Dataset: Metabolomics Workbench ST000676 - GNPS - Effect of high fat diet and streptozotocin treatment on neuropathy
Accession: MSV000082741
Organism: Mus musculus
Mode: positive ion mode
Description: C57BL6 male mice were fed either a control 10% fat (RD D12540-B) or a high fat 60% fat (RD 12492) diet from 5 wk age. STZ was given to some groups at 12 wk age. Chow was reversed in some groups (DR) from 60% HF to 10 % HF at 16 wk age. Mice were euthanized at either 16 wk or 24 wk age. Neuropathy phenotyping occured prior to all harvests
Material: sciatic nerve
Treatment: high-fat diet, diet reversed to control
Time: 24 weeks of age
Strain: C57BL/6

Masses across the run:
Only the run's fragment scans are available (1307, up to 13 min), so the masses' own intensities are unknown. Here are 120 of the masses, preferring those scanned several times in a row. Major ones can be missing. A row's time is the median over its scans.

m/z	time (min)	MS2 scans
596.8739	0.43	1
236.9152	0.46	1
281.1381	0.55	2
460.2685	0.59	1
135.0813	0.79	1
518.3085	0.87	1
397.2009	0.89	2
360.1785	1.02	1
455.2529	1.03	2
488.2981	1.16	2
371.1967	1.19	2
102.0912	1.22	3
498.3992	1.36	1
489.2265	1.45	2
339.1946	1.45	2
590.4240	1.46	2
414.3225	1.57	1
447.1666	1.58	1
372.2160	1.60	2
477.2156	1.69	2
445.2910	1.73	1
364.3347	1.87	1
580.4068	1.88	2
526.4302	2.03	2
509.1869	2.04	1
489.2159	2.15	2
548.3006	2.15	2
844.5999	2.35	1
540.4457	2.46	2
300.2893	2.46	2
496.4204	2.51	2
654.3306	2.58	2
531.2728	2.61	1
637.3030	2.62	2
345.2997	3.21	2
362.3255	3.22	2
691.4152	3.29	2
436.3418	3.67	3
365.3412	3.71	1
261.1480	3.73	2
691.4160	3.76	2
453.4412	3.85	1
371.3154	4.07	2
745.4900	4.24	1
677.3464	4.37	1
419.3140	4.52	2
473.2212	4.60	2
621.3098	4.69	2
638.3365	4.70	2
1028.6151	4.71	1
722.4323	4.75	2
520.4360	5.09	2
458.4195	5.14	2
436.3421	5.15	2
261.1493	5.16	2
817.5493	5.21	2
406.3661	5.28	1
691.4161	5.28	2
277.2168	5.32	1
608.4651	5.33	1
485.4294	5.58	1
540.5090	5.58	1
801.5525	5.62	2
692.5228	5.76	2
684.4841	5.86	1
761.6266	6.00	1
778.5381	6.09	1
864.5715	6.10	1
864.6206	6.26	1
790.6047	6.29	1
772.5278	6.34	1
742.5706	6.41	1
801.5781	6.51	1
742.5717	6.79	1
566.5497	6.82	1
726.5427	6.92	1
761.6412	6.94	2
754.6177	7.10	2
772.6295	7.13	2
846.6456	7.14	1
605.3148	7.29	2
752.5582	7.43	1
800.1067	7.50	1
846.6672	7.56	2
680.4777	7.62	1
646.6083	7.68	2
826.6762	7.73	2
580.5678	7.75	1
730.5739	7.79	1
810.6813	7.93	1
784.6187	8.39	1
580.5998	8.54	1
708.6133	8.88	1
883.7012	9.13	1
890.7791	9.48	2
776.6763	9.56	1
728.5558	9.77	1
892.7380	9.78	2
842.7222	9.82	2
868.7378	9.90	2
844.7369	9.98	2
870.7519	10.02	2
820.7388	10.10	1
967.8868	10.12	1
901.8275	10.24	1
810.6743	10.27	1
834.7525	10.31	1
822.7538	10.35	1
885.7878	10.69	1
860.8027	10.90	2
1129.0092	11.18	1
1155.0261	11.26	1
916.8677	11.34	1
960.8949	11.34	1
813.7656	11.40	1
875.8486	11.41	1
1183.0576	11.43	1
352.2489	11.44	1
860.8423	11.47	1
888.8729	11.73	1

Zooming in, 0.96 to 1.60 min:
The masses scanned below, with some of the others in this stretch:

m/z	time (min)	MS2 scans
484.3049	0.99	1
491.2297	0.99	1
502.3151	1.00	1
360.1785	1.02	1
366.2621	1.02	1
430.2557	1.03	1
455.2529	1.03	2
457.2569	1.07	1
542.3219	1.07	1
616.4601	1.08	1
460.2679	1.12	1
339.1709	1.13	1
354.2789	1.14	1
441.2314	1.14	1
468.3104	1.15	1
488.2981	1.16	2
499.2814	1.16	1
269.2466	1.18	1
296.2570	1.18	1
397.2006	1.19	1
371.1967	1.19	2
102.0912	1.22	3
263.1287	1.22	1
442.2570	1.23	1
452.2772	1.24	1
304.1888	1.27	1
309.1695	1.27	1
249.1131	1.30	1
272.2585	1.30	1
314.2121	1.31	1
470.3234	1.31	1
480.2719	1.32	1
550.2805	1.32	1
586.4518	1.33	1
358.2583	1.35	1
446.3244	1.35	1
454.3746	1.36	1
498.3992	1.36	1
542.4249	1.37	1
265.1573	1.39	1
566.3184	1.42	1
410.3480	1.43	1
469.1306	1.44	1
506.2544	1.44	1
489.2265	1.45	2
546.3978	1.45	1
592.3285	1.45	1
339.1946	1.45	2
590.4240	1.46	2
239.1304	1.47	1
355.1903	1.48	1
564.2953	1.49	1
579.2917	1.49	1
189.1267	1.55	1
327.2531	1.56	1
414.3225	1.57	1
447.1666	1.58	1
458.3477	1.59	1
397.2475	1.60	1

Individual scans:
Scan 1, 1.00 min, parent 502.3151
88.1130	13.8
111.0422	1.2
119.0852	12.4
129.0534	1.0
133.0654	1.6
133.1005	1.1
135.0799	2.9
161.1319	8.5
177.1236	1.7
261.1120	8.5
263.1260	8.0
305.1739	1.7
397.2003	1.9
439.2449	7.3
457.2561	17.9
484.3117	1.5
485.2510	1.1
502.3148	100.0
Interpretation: Mass differences fit C2H7N to 457.2561. Small ions: 161.1319 C12H17+, 133.1005 C10H13+, 119.0852 C9H11+, 88.1130 C5H14N+. No formula scored well. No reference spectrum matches.

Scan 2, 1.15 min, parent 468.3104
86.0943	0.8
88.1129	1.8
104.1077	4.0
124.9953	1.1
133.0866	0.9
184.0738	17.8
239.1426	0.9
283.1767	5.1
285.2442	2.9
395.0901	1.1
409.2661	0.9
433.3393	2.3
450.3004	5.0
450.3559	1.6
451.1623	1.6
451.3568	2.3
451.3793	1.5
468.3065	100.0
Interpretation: The ion is C22H47NO7P+. Class: Glycerophospholipids. A better scan would help confirm this.
Peak assignments: m/z 468.3065 C22H47NO7P+ (precursor); m/z 285.2442 C20H31N+•; m/z 239.1426 C17H19O+; m/z 184.0738 C5H15NO4P+; m/z 133.0866 C6H13O3+; m/z 104.1077 C5H14NO+; m/z 88.1129 C5H14N+

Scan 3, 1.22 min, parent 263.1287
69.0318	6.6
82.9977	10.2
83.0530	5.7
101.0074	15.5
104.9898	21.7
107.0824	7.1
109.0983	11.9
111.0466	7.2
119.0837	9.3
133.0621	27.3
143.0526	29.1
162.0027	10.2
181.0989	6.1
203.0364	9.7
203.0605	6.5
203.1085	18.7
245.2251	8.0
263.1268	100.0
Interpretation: Tentative composition C15H19O4+. A better scan would help confirm this.

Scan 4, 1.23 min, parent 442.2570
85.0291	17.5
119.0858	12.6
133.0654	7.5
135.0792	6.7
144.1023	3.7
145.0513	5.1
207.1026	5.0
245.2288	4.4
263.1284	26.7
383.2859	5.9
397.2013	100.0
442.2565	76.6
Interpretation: Mass differences fit C2H7N to 397.2013. Tentative formulas, best first: C26H36NO5+, score 0.61. Under C26H36NO5+: assigned product ions: 397.2013 C24H29O5+, 263.1284 C15H19O4+, 207.1026 C12H15O3+, 133.0654 C9H9O+, 119.0858 C9H11+, 85.0291 C4H5O2+. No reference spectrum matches.

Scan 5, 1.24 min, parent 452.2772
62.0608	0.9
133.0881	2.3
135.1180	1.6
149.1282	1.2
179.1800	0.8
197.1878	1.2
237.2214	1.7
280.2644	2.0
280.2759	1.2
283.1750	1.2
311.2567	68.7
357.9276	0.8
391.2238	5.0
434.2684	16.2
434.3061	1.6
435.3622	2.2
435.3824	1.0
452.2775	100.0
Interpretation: lysophosphatidylethanolamine; LPE 16:1; C21H42NO7P; [M+H]+. The chain is known only by its carbons and double bonds.
Peak assignments: m/z 452.2775 C21H43NO7P+ (precursor); m/z 434.2684 C21H41NO6P+ loss of H2O; m/z 391.2238 C19H36O6P+ loss of C2H7NO; m/z 311.2567 C19H35O3+ loss of C2H8NO4P

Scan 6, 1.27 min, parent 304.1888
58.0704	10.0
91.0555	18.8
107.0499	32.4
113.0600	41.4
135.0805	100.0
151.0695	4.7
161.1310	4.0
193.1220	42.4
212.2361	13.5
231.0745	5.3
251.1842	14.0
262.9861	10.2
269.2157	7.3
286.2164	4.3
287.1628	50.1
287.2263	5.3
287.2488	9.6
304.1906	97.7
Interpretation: Tentative composition C18H26NO3+.
Candidates for C18H22O3 [M+NH4]+, with the chance of each: 4-[2-[4-(2-hydroxypropoxy)phenyl]propan-2-yl]phenol, CC(O)COc1ccc(C(C)(C)c2ccc(O)cc2)cc1, p=0.18; something else, p=0.82
Peak assignments: m/z 304.1906 C18H26NO3+ (precursor); m/z 287.1628 C18H23O3+ loss of NH3; m/z 193.1220 C12H17O2+ loss of C6H9NO; m/z 135.0805 C9H11O+ loss of C9H15NO2; m/z 113.0600 C6H9O2+ loss of C12H17NO; m/z 107.0499 C7H7O+ loss of C11H19NO2

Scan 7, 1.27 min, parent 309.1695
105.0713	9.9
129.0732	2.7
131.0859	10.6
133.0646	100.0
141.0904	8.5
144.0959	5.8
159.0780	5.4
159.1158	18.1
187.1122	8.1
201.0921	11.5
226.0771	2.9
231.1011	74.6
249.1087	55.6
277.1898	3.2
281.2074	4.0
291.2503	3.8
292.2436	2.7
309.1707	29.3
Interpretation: Tentative composition C17H25O5+. A better scan would help confirm this.
Peak assignments: m/z 309.1707 C17H25O5+ (precursor); m/z 231.1011 C14H15O3+; m/z 187.1122 C13H15O+ loss of C4H10O4; m/z 159.1158 C12H15+ loss of C5H10O5; m/z 141.0904 C8H13O2+ loss of C9H12O3; m/z 133.0646 C9H9O+ loss of C8H16O4; m/z 131.0859 C10H11+ loss of C7H14O5

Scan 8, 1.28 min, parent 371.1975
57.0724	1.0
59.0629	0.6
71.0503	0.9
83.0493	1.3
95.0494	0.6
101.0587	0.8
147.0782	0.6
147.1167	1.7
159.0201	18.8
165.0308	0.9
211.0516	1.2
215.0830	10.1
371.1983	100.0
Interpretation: Likely metal adduct ion.

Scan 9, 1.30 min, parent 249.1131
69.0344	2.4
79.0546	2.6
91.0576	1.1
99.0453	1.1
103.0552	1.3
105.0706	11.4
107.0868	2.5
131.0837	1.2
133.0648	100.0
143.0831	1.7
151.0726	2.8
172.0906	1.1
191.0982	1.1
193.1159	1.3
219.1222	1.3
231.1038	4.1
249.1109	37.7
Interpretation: The ion is C14H17O4+.
Peak assignments: m/z 249.1109 C14H17O4+ (precursor); m/z 133.0648 C9H9O+ loss of C5H8O3; m/z 105.0706 C8H9+ loss of C6H8O4

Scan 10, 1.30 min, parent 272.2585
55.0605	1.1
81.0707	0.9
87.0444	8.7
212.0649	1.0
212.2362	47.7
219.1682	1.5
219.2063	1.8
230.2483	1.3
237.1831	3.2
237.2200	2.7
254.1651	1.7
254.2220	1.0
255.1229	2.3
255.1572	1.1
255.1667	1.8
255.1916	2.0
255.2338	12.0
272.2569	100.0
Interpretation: [M+H]+ of C16H33NO2; a weak lead is N-dodecyl-N-(2-hydroxyethyl)acetamide, CCCCCCCCCCCCN(CCO)C(C)=O or something close to it. A better scan would help confirm this.
Peak assignments: m/z 272.2569 C16H34NO2+ (precursor); m/z 237.2200 C16H29O+ loss of H2O + NH3; m/z 212.2362 C14H30N+ loss of C2H4O2; m/z 87.0444 C4H7O2+ loss of C12H27N

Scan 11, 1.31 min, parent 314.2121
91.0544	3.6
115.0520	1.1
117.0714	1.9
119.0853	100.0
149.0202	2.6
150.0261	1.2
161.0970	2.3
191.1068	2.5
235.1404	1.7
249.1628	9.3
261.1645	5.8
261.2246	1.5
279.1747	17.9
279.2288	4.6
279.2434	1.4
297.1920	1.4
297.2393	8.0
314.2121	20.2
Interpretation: Ion C20H28NO2+, likely [M+NH4]+ of C20H24O2; structure open.
Peak assignments: m/z 314.2121 C20H28NO2+ (precursor); m/z 279.1747 C20H23O+ loss of H2O + NH3; m/z 261.1645 C20H21+ loss of 2 H2O + NH3; m/z 249.1628 C19H21+; m/z 119.0853 C9H11+ loss of C11H17NO2

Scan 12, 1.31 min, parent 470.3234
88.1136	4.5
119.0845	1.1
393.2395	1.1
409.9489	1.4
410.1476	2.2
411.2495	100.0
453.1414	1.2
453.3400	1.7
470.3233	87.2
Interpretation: A weak lead: CAR 20:4, C27H45NO4, [M+Na]+.
Peak assignments: m/z 470.3233 C27H45NNaO4+ (precursor); m/z 411.2495 C24H36NaO4+ loss of C3H9N

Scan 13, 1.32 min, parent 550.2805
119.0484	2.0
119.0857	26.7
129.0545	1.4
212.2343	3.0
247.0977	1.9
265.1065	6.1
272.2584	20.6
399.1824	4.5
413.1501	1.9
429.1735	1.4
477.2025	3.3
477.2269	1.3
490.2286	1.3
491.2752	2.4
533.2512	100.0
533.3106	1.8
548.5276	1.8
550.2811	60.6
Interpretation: Tentative composition C32H40NO7+.
Peak assignments: m/z 550.2811 C32H40NO7+ (precursor); m/z 533.2512 C32H37O7+ loss of NH3; m/z 265.1065 C14H17O5+; m/z 119.0857 C9H11+

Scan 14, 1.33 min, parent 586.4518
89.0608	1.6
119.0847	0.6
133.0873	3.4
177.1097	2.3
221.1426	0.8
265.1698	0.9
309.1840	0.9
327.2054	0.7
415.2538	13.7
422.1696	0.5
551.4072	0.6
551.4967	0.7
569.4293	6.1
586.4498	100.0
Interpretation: Ion C29H64NO10+, likely [M+NH4]+ of C29H60O10; structure open. Class: Organooxygen compounds. A better scan would help confirm this.
Candidates for C29H60O10 [M+NH4]+, with the chance of each: CCCCCCCCCCCOCCOCCOCCOCCOCCOCCOCCOCCOCCO, p=0.44; something else, p=0.56
Peak assignments: m/z 586.4498 C29H64NO10+ (precursor); m/z 415.2538 C18H39O10+ loss of C11H25N; m/z 119.0847 C9H11+

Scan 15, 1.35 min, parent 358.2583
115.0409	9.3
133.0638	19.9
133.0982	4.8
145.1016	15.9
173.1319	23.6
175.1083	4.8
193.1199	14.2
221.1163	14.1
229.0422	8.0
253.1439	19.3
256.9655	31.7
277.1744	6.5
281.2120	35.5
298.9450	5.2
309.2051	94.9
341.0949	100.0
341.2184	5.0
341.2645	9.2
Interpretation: Tentative composition C19H36NO5+.
Peak assignments: m/z 309.2051 C18H29O4+; m/z 281.2120 C17H29O3+ loss of C2H7NO2; m/z 173.1319 C13H17+; m/z 145.1016 C11H13+; m/z 133.0638 C9H9O+

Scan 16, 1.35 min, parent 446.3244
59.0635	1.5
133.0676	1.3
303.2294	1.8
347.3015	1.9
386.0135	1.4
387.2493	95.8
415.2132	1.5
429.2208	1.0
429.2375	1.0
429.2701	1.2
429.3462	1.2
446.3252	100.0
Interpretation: Probably CAR 18:2, C25H45NO4, as [M+Na]+.
Peak assignments: m/z 446.3252 C25H45NNaO4+ (precursor); m/z 387.2493 C22H36NaO4+ loss of C3H9N

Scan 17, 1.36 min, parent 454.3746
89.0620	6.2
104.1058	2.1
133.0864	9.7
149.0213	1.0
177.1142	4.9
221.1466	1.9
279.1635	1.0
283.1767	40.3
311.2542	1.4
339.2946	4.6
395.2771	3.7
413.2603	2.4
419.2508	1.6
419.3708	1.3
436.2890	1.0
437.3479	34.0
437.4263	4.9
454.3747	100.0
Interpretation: Tentative composition C23H52NO7+. A better scan would help confirm this.

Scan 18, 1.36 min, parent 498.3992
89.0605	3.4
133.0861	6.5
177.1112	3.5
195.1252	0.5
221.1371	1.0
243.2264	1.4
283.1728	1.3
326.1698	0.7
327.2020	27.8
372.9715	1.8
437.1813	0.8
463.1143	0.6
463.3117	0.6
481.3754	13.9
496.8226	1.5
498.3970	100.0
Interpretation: Ion C25H56NO8+, likely [M+NH4]+ of C25H52O8; structure open. Class: Organooxygen compounds.
Peak assignments: m/z 498.3970 C25H56NO8+ (precursor); m/z 481.3754 C25H53O8+ loss of NH3; m/z 327.2020 C14H31O8+ loss of C11H25N; m/z 177.1112 C8H17O4+; m/z 133.0861 C6H13O3+; m/z 89.0605 C4H9O2+

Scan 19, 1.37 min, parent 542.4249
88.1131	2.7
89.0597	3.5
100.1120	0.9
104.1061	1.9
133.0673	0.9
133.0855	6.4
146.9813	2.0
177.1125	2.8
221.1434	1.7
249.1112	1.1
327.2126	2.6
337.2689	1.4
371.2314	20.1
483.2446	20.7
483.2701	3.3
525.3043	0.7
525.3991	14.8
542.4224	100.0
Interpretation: Tentative composition C27H60NO9+. A better scan would help confirm this.

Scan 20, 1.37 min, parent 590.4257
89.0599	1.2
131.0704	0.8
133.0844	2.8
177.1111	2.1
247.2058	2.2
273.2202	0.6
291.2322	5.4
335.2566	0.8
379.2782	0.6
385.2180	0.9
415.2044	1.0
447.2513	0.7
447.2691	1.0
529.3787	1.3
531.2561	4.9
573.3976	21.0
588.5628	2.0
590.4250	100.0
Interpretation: [M+NH4]+ of C31H56O9; best candidate, uncertain: CCCCCCCCCc1ccc(OCCOCCOCCOCCOCCOCCOCCOCCO)cc1.
Candidates for C31H56O9 [M+NH4]+, with the chance of each: CCCCCCCCCc1ccc(OCCOCCOCCOCCOCCOCCOCCOCCO)cc1, p=0.57; CCCCC(CCCC)c1ccc(OCCOCCOCCOCCOCCOCCOCCOCCO)cc1, p=0.03; something else, p=0.40
Peak assignments: m/z 590.4250 C31H60NO9+ (precursor); m/z 573.3976 C31H57O9+ loss of NH3; m/z 291.2322 C19H31O2+; m/z 247.2058 C17H27O+

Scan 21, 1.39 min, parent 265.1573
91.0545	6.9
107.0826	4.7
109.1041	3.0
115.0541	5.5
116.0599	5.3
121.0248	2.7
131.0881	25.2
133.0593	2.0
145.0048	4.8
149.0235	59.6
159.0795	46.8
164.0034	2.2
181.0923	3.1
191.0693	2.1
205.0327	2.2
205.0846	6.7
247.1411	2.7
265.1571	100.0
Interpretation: Small ions: 115.0541 C9H7+, 91.0545 C7H7+. No formula scored well. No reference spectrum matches.

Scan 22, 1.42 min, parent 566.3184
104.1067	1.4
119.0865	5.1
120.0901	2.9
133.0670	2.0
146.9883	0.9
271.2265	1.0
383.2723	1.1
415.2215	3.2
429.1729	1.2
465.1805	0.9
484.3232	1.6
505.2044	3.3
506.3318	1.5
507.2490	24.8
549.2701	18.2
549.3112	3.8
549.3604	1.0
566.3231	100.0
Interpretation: A weak lead: LPC 20:4, C28H50NO7P, [M+Na]+. A better scan would help confirm this.
Peak assignments: m/z 566.3231 C28H50NNaO7P+ (precursor); m/z 507.2490 C25H41NaO7P+ loss of C3H9N; m/z 104.1067 C5H14NO+

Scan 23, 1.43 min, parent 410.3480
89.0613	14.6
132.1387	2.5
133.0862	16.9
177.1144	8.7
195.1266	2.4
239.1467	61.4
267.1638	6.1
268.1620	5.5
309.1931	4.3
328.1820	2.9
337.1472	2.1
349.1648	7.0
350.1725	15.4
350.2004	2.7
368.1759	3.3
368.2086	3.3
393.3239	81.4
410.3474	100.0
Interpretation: The ion is C21H48NO6+. A better scan would help confirm this.

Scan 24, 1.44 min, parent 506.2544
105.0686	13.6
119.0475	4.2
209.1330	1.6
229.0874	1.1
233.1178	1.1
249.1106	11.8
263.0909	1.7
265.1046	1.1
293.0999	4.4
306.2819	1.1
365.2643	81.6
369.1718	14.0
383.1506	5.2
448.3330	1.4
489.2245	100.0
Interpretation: Tentative composition C30H36NO6+.
Peak assignments: m/z 489.2245 C30H33O6+ loss of NH3; m/z 383.1506 C22H23O6+ loss of C8H13N; m/z 369.1718 C25H23NO2+•; m/z 293.0999 C15H17O6+; m/z 249.1106 C14H17O4+

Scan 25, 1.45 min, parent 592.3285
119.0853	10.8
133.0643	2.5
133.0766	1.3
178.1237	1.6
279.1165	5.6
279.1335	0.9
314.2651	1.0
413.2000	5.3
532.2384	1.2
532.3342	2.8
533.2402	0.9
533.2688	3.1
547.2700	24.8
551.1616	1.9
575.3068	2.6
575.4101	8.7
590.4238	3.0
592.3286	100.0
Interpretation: Mass differences fit C2H7N to 547.2700. Small ions: 119.0853 C9H11+. No formula scored well. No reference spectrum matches.

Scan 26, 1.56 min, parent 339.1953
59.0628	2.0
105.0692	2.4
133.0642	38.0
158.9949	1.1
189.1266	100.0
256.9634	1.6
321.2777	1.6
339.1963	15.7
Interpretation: The ion is C22H27O3+.
Peak assignments: m/z 339.1963 C22H27O3+ (precursor); m/z 189.1266 C13H17O+ loss of C9H10O2; m/z 133.0642 C9H9O+

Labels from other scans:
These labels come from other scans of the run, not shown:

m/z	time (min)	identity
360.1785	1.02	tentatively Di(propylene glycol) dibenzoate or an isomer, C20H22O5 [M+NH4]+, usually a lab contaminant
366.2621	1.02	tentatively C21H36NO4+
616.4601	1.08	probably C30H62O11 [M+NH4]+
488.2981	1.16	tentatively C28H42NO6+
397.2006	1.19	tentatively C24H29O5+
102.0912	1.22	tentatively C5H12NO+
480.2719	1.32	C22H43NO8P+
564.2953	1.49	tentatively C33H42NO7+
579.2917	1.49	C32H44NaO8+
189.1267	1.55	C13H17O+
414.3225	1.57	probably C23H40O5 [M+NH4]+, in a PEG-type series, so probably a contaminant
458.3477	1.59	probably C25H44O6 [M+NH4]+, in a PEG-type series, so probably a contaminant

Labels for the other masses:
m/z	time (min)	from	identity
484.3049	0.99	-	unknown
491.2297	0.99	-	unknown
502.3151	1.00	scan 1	unknown
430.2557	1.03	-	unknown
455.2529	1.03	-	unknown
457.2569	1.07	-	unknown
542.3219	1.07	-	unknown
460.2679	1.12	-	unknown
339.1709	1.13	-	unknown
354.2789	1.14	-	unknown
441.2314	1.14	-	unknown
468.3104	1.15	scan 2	probably C22H47NO7P+
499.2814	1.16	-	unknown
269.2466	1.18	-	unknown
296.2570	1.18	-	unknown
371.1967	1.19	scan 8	probably a metal adduct ion
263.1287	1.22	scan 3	tentatively C15H19O4+
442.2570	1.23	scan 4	unknown
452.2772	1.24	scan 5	LPE 16:1, C21H42NO7P [M+H]+
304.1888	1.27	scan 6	tentatively C18H26NO3+
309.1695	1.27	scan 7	tentatively C17H25O5+
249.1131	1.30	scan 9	C14H17O4+
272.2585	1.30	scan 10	tentatively N-dodecyl-N-(2-hydroxyethyl)acetamide or an isomer, C16H33NO2 [M+H]+, usually a lab contaminant
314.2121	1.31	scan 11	probably C20H24O2 [M+NH4]+
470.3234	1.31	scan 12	tentatively CAR 20:4, C27H45NO4 [M+Na]+
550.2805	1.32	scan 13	tentatively C32H40NO7+
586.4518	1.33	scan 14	probably C29H60O10 [M+NH4]+, in a PEG-type series, so probably a contaminant
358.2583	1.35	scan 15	tentatively C19H36NO5+
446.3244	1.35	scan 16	likely CAR 18:2, C25H45NO4 [M+Na]+
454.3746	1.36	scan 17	tentatively C23H52NO7+, in a PEG-type series, so probably a contaminant
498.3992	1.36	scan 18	probably C25H52O8 [M+NH4]+, in a PEG-type series, so probably a contaminant
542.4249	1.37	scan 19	tentatively C27H60NO9+, in a PEG-type series, so probably a contaminant
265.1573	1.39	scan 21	unknown
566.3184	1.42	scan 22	tentatively LPC 20:4, C28H50NO7P [M+Na]+
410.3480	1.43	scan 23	probably C21H48NO6+, in a PEG-type series, so probably a contaminant
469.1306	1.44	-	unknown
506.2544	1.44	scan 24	tentatively C30H36NO6+
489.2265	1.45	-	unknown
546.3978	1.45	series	likely a PEG-type polymer or detergent, one of a series 44.026 Da apart in neutral mass
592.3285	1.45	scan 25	unknown
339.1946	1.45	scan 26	C22H27O3+
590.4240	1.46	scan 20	tentatively CCCCCCCCCc1ccc(OCCOCCOCCOCCOCCOCCOCCOCCO)cc1, C31H56O9 [M+NH4]+, usually a lab contaminant
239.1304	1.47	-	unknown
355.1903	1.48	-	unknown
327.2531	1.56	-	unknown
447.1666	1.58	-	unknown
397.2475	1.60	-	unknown